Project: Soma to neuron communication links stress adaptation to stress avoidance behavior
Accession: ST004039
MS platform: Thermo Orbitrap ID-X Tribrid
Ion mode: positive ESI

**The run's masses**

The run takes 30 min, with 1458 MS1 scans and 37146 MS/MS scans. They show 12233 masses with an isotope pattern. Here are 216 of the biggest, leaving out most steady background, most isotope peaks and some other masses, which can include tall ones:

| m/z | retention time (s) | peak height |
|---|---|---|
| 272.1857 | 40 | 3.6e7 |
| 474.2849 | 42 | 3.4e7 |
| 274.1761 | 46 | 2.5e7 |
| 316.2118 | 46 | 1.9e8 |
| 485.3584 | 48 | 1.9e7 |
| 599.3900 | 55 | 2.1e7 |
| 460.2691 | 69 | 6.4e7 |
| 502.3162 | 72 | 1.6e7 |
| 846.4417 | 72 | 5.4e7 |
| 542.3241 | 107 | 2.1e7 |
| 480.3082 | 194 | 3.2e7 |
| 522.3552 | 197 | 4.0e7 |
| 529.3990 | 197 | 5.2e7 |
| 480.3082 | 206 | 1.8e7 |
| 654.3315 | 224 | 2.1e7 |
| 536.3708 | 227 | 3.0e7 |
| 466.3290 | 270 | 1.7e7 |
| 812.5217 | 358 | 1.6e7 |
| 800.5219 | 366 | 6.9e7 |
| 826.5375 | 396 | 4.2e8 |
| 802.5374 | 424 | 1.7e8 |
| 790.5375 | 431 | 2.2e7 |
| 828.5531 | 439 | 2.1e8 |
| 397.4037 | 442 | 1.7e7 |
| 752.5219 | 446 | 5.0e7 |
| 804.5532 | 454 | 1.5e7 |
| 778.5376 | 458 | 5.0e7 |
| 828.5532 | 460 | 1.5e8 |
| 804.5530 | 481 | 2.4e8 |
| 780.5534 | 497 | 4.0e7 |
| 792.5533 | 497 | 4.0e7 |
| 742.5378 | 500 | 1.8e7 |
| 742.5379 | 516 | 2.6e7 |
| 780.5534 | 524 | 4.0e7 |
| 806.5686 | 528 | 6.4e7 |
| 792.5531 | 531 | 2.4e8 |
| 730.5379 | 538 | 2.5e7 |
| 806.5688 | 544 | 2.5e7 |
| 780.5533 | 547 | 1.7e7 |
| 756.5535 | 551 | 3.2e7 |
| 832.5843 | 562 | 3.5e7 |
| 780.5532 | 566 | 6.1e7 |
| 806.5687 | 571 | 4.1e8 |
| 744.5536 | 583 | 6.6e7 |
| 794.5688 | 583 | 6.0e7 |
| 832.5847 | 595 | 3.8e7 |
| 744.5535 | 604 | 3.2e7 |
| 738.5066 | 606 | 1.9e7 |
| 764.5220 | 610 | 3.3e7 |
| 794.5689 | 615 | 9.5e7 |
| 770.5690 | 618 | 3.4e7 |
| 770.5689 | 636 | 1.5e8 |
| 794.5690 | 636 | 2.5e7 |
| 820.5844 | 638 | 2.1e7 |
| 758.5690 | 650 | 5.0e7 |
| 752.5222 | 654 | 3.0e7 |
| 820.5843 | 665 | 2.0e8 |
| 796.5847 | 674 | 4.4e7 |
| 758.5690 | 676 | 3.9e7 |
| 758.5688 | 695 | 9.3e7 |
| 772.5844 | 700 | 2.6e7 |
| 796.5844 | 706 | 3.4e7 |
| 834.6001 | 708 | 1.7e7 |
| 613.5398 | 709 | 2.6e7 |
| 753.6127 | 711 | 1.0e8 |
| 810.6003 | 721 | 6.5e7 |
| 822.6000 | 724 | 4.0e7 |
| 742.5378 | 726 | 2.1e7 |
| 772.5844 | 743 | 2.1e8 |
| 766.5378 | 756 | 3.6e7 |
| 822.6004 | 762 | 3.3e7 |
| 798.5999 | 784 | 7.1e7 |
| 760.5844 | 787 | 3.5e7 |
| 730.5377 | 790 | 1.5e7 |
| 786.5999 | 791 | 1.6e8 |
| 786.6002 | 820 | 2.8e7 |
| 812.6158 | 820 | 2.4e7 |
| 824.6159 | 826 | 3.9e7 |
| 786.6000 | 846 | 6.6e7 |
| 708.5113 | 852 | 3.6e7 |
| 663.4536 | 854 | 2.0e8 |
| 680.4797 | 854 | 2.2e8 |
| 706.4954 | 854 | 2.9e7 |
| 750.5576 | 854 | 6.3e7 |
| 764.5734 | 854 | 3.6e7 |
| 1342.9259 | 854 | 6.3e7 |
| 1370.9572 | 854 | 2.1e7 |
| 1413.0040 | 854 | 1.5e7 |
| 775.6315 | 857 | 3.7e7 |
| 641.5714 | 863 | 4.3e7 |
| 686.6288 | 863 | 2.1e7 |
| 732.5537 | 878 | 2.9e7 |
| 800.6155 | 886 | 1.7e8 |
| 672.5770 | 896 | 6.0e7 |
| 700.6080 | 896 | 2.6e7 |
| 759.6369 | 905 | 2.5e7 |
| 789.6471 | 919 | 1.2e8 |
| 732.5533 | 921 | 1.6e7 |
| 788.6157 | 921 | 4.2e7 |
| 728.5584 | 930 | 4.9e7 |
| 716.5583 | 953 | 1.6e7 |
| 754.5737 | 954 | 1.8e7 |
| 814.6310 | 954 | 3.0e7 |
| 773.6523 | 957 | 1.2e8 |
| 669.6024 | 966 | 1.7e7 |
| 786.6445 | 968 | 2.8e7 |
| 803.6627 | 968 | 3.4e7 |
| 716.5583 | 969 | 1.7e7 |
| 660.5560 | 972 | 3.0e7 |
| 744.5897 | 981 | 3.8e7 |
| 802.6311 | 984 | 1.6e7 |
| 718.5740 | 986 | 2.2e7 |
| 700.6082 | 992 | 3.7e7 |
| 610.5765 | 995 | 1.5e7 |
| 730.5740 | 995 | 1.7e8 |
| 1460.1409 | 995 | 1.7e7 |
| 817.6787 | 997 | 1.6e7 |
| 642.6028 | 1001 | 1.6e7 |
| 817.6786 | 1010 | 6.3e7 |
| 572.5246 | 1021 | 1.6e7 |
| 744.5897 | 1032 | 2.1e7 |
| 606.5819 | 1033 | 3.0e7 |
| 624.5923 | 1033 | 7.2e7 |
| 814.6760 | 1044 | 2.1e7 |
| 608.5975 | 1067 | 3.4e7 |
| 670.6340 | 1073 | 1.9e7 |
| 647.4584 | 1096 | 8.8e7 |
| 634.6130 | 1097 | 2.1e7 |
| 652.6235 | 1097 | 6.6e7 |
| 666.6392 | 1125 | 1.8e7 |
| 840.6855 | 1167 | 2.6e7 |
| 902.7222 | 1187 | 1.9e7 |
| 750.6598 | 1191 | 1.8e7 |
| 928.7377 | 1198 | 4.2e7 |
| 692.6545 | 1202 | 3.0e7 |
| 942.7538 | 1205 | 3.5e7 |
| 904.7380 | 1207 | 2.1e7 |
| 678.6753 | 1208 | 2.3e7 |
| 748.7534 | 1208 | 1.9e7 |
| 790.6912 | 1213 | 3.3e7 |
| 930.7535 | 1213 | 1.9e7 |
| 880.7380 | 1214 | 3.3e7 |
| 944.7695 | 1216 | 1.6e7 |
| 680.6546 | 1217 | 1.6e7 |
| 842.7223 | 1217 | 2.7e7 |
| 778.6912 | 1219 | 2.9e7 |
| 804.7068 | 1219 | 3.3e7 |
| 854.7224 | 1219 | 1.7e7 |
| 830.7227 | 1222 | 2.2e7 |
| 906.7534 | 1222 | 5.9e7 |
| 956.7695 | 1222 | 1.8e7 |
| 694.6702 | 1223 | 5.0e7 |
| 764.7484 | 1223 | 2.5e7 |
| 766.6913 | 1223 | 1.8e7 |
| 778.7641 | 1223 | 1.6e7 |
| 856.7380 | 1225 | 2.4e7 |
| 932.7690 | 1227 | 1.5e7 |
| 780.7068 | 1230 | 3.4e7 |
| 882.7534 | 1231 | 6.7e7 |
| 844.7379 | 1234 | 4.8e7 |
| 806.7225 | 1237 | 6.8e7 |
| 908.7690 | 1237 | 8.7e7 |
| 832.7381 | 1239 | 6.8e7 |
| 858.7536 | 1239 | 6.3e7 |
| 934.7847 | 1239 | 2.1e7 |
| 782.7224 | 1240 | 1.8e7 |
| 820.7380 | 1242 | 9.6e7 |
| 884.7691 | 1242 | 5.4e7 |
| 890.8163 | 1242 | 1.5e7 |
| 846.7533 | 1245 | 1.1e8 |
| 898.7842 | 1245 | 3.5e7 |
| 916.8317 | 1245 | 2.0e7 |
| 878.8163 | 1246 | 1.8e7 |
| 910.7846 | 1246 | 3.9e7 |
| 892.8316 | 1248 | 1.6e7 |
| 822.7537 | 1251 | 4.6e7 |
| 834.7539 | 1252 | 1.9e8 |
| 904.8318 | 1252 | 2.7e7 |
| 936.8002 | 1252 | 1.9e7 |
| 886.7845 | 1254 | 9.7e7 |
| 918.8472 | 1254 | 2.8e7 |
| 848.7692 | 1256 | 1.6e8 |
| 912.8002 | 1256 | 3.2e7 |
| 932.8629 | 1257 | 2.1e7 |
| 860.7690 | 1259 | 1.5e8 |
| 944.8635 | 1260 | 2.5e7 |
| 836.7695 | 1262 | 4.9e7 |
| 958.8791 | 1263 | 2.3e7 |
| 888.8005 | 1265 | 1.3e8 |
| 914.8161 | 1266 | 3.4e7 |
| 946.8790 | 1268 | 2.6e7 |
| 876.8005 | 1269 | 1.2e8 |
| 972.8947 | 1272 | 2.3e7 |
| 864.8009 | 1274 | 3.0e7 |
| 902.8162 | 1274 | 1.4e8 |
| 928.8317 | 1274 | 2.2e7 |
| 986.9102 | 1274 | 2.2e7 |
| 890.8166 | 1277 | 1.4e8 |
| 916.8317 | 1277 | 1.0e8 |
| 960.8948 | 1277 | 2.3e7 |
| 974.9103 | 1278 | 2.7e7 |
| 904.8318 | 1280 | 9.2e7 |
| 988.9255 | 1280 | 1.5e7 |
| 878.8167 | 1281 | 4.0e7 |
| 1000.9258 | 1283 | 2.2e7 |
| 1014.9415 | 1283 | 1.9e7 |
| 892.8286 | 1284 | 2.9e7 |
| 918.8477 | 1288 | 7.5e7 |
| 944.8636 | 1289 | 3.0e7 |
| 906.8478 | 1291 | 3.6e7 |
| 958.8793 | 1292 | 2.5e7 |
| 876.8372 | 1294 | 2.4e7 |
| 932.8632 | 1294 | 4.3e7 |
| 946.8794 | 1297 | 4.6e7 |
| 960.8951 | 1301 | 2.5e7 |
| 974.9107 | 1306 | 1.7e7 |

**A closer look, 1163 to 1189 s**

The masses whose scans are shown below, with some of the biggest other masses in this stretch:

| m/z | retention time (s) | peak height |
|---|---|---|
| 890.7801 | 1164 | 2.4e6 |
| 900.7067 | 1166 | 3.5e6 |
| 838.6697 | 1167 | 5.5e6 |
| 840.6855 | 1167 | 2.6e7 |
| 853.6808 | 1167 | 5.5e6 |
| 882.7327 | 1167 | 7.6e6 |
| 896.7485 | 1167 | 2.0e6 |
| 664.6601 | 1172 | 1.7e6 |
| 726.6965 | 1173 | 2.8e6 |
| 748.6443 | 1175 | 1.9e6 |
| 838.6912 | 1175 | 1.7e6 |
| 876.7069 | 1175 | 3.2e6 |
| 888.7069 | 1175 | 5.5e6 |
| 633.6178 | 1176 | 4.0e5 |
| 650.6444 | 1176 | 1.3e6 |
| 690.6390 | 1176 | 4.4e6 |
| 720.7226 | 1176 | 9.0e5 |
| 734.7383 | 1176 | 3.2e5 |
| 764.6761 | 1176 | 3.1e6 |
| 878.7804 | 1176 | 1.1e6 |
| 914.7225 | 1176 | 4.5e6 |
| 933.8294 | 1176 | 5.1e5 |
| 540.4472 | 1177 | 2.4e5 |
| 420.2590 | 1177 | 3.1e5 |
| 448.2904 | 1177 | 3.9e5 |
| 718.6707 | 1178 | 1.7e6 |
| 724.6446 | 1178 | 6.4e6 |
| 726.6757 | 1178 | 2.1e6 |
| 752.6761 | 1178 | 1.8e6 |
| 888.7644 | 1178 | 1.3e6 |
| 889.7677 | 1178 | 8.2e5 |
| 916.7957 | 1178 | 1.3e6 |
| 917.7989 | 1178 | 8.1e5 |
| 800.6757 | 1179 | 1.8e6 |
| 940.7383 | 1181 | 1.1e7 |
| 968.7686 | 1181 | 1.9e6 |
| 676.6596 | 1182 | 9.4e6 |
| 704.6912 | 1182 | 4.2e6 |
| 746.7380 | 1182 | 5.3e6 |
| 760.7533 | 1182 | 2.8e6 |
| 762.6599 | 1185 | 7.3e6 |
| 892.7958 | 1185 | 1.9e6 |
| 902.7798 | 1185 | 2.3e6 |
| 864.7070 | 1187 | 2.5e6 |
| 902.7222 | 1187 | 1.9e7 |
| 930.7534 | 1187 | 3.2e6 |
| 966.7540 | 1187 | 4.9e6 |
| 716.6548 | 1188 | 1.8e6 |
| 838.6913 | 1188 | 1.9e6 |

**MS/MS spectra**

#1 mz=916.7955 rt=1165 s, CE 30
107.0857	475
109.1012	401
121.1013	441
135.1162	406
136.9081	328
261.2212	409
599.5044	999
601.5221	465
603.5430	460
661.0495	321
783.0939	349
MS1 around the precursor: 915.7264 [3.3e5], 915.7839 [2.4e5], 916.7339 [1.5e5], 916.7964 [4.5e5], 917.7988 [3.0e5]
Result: Ion formula probably C57H106NO7+. (p = 0.55).
Peak assignments: m/z 261.2212 C18H29O+; m/z 135.1162 C10H15+; m/z 121.1013 C9H13+; m/z 109.1012 C8H13+; m/z 107.0857 C8H11+

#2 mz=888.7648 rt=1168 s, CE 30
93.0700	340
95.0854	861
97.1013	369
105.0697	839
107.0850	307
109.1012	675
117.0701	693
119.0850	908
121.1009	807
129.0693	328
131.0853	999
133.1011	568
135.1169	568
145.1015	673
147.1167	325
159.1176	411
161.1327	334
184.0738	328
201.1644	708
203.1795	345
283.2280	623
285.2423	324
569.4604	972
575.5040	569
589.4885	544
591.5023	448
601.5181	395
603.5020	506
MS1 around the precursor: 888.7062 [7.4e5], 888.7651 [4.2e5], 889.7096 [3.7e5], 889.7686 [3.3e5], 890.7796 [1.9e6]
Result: Low-mass fragments fit 147.1167 C11H15+, 135.1169 C10H15+, 133.1011 C10H13+, 131.0853 C10H11+, 129.0693 C10H9+, 121.1009 C9H13+, 119.0850 C9H11+, 109.1012 C8H13+, 107.0850 C8H11+, 105.0697 C8H9+, 97.1013 C7H13+, 95.0854 C7H11+, 93.0700 C7H9+. The spectrum may be mixed.

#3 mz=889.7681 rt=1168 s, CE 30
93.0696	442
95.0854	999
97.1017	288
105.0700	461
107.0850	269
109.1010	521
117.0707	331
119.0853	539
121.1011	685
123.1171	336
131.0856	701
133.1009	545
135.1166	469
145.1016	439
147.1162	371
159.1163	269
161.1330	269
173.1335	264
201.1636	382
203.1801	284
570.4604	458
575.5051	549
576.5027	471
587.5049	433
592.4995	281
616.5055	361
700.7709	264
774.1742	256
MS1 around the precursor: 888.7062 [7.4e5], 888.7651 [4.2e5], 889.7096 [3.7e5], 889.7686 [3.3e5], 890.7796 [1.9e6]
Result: Ion formula probably C55H102NO7+. The spectrum may be mixed.

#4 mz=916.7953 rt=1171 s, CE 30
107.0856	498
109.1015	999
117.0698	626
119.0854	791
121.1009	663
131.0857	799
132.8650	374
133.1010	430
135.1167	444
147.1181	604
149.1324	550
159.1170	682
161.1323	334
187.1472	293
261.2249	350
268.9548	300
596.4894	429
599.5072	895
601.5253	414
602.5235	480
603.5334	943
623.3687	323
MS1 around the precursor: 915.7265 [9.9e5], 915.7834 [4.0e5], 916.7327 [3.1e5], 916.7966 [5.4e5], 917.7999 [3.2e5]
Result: Ion formula probably C57H106NO7+. This scan alone may not settle the call. (p = 0.74).
Peak assignments: m/z 603.5334 C39H71O4+; m/z 187.1472 C14H19+; m/z 161.1323 C12H17+; m/z 159.1170 C12H15+; m/z 149.1324 C11H17+; m/z 135.1167 C10H15+; m/z 133.1010 C10H13+; m/z 131.0857 C10H11+; m/z 121.1009 C9H13+; m/z 119.0854 C9H11+; m/z 117.0698 C9H9+; m/z 109.1015 C8H13+; m/z 107.0856 C8H11+

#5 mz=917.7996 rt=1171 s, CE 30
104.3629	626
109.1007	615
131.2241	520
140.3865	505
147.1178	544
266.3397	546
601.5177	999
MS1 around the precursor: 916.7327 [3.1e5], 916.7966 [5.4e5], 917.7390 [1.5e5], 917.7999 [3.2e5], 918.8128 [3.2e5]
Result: Ion formula probably C57H106NO7+. What was isolated is the M+1 isotope of that ion.

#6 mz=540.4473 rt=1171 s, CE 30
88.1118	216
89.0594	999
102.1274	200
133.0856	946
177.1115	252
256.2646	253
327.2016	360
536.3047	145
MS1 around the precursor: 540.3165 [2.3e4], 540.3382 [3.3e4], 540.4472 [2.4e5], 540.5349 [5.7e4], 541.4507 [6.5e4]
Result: The ion is C28H62NO8+. (p = 0.98). Class: Organooxygen compounds.
Peak assignments: m/z 327.2016 C14H31O8+

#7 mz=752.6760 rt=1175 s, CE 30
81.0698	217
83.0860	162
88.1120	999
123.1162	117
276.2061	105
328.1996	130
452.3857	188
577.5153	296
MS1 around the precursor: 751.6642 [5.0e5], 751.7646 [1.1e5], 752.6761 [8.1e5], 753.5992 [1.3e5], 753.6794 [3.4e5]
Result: The ion is C46H90NO6+. (p = 0.97).
Peak assignments: m/z 123.1162 C9H15+; m/z 83.0860 C6H11+; m/z 81.0698 C6H9+

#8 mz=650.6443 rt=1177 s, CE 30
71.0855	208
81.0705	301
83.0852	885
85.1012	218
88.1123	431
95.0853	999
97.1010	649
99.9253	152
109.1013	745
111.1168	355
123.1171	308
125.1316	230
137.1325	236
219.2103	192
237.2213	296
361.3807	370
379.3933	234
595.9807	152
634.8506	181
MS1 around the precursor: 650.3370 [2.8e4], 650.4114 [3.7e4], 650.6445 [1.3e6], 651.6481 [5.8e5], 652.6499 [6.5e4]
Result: The ion is C42H84NO3+. (p = 0.99).
Peak assignments: m/z 379.3933 C26H51O+; m/z 237.2213 C16H29O+; m/z 219.2103 C16H27+; m/z 137.1325 C10H17+; m/z 125.1316 C9H17+; m/z 123.1171 C9H15+; m/z 111.1168 C8H15+; m/z 109.1013 C8H13+; m/z 97.1010 C7H13+; m/z 95.0853 C7H11+; m/z 85.1012 C6H13+; m/z 83.0852 C6H11+; m/z 81.0705 C6H9+; m/z 71.0855 C5H11+

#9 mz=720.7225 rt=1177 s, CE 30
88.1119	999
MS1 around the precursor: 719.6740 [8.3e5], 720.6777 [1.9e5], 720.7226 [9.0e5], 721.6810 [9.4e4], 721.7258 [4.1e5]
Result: Low-mass fragments fit 88.1119 C5H14N+. Ranked ion formulas (unconfirmed): C47H94NO3+ 0.63.

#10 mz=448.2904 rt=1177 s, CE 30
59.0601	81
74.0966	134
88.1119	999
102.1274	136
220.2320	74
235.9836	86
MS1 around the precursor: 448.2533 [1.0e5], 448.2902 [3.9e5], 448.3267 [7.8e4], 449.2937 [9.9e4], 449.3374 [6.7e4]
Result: Low-mass fragments fit 102.1274 C6H16N+, 88.1119 C5H14N+, 74.0966 C4H12N+, 59.0601 C2H7N2+.

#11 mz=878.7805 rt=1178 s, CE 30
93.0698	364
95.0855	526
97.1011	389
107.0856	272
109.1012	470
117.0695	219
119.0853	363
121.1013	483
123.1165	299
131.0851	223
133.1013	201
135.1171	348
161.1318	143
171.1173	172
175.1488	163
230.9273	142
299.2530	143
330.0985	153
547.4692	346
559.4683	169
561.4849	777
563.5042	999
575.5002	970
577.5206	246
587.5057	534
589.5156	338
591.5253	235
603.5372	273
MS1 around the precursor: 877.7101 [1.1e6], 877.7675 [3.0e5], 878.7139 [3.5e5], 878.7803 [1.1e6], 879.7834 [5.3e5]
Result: Ion formula probably C54H104NO7+. (p = 0.75).
Peak assignments: m/z 561.4849 C36H65O4+; m/z 171.1173 C13H15+; m/z 161.1318 C12H17+; m/z 135.1171 C10H15+; m/z 133.1013 C10H13+; m/z 131.0851 C10H11+; m/z 123.1165 C9H15+; m/z 121.1013 C9H13+; m/z 119.0853 C9H11+; m/z 117.0695 C9H9+; m/z 109.1012 C8H13+; m/z 107.0856 C8H11+; m/z 97.1011 C7H13+; m/z 95.0855 C7H11+; m/z 93.0698 C7H9+

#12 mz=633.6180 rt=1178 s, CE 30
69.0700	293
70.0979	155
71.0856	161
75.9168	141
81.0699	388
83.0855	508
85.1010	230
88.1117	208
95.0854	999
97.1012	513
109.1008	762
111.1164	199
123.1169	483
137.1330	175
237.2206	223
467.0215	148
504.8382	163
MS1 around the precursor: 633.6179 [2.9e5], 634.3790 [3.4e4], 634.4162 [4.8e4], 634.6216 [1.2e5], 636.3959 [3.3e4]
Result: Ion formula probably C42H81O3+. This ion alone may not settle the call. (p = 0.71).
Peak assignments: m/z 237.2206 C16H29O+; m/z 137.1330 C10H17+; m/z 123.1169 C9H15+; m/z 111.1164 C8H15+; m/z 109.1008 C8H13+; m/z 97.1012 C7H13+; m/z 95.0854 C7H11+; m/z 85.1010 C6H13+; m/z 83.0855 C6H11+; m/z 81.0699 C6H9+; m/z 71.0856 C5H11+; m/z 69.0700 C5H9+

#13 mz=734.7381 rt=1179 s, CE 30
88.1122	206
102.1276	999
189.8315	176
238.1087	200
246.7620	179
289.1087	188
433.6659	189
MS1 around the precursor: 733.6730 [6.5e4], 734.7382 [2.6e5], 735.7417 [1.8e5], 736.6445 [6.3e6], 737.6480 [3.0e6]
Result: Ranked ion formulas (unconfirmed): C48H96NO3+ 0.65. Assuming C48H96NO3+: peaks explained: 102.1276 C6H16N+, 88.1122 C5H14N+.

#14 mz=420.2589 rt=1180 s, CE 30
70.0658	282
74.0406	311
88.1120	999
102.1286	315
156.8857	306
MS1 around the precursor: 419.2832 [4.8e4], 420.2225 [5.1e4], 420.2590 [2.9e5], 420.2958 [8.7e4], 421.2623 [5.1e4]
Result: Ion formula probably C20H38NO8+. This scan alone may not settle the call. (p = 0.80).
Peak assignments: m/z 88.1120 C5H14N+; m/z 70.0658 C4H8N+

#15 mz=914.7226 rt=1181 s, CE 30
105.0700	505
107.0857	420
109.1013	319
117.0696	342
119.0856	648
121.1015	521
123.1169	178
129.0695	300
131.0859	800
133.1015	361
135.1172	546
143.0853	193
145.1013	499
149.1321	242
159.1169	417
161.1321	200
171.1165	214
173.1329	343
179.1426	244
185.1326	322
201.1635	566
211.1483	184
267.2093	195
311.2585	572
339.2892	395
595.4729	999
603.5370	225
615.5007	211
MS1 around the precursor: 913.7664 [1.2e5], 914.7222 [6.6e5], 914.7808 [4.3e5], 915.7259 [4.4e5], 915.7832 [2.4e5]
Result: The ion is C59H96NO6+. (p = 1.00).
Peak assignments: m/z 615.5007 C42H65NO2+•; m/z 603.5370 C42H69NO+•; m/z 595.4729 C42H61NO+•; m/z 339.2892 C21H39O3+; m/z 267.2093 C20H27+; m/z 211.1483 C16H19+; m/z 201.1635 C15H21+; m/z 185.1326 C14H17+; m/z 179.1426 C12H19O+; m/z 173.1329 C13H17+; m/z 171.1165 C13H15+; m/z 161.1321 C12H17+; m/z 159.1169 C12H15+; m/z 149.1321 C11H17+; m/z 145.1013 C11H13+; m/z 143.0853 C11H11+; m/z 135.1172 C10H15+; m/z 133.1015 C10H13+; m/z 131.0859 C10H11+; m/z 129.0695 C10H9+; m/z 123.1169 C9H15+; m/z 121.1015 C9H13+; m/z 119.0856 C9H11+; m/z 117.0696 C9H9+; m/z 109.1013 C8H13+; m/z 107.0857 C8H11+; m/z 105.0700 C8H9+

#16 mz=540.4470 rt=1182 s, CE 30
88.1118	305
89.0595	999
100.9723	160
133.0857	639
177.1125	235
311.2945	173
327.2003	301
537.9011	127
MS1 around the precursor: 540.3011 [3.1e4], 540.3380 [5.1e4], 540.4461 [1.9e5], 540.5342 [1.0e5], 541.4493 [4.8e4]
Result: The ion is C28H62NO8+. (p = 0.98).
Peak assignments: m/z 327.2003 C14H31O8+

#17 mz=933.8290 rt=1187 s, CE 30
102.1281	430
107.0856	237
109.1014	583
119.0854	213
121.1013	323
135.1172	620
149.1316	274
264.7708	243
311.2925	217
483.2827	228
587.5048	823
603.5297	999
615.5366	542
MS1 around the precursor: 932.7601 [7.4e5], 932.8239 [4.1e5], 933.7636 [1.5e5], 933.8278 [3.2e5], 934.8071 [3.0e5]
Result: Low-mass fragments fit 121.1013 C9H13+, 119.0854 C9H11+, 109.1014 C8H13+, 107.0856 C8H11+.

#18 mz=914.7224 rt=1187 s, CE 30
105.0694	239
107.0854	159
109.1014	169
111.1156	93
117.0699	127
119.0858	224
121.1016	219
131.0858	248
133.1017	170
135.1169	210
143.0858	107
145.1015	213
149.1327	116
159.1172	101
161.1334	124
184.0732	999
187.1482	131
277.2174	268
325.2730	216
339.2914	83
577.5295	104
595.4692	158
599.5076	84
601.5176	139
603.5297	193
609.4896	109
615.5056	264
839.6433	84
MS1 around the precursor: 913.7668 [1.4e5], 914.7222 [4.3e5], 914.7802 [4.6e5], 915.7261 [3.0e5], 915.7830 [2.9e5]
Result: Low-mass fragments fit 135.1169 C10H15+, 117.0699 C9H9+, 109.1014 C8H13+, 107.0854 C8H11+, 105.0694 C8H9+. The spectrum may be mixed.

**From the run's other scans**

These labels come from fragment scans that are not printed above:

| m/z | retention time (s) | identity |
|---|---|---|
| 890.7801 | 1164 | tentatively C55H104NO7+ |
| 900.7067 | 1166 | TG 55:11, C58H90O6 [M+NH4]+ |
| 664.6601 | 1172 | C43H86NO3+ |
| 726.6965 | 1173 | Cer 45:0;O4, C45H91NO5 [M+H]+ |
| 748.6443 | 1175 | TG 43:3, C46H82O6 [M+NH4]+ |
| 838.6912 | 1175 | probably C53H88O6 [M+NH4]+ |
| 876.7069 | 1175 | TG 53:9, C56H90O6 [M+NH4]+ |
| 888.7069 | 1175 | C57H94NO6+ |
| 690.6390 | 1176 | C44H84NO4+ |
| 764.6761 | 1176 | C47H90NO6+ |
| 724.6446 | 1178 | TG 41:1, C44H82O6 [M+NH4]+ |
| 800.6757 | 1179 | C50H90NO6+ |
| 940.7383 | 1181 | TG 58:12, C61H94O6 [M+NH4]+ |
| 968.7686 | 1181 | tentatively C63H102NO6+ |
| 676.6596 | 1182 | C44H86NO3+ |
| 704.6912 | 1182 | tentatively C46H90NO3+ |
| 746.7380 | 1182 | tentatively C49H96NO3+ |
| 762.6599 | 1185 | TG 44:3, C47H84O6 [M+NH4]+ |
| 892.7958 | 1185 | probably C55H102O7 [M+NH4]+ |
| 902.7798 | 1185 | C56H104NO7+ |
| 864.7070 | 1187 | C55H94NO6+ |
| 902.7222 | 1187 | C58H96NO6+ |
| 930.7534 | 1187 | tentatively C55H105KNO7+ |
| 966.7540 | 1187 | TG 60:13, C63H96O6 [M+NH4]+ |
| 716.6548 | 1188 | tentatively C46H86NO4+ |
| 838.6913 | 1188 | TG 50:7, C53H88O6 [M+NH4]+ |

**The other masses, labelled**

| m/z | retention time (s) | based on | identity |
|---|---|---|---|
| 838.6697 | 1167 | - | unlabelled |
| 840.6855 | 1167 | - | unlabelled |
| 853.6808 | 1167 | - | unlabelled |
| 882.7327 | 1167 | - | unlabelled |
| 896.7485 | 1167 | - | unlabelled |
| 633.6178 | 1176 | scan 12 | tentatively C42H81O3+ |
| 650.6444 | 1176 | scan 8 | C42H84NO3+ |
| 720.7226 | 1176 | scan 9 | unlabelled |
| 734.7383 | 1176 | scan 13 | unlabelled |
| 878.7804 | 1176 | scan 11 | tentatively C54H104NO7+ |
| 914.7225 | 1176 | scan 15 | C59H96NO6+ |
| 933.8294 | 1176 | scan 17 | unlabelled |
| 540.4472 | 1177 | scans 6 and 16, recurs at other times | C28H62NO8+ (perhaps background, or a peak's tail) |
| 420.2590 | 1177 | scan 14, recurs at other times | tentatively C20H38NO8+ (perhaps background, or a peak's tail) |
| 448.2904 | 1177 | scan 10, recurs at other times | unlabelled (perhaps background, or a peak's tail) |
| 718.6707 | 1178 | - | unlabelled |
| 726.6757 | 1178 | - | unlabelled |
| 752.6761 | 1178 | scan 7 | C46H90NO6+ |
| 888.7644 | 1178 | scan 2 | unlabelled |
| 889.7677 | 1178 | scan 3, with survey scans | probably an isotope peak of 888.7644 |
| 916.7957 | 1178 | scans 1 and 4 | tentatively C57H106NO7+ |
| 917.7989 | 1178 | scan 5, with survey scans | probably an isotope peak of 916.7957 |
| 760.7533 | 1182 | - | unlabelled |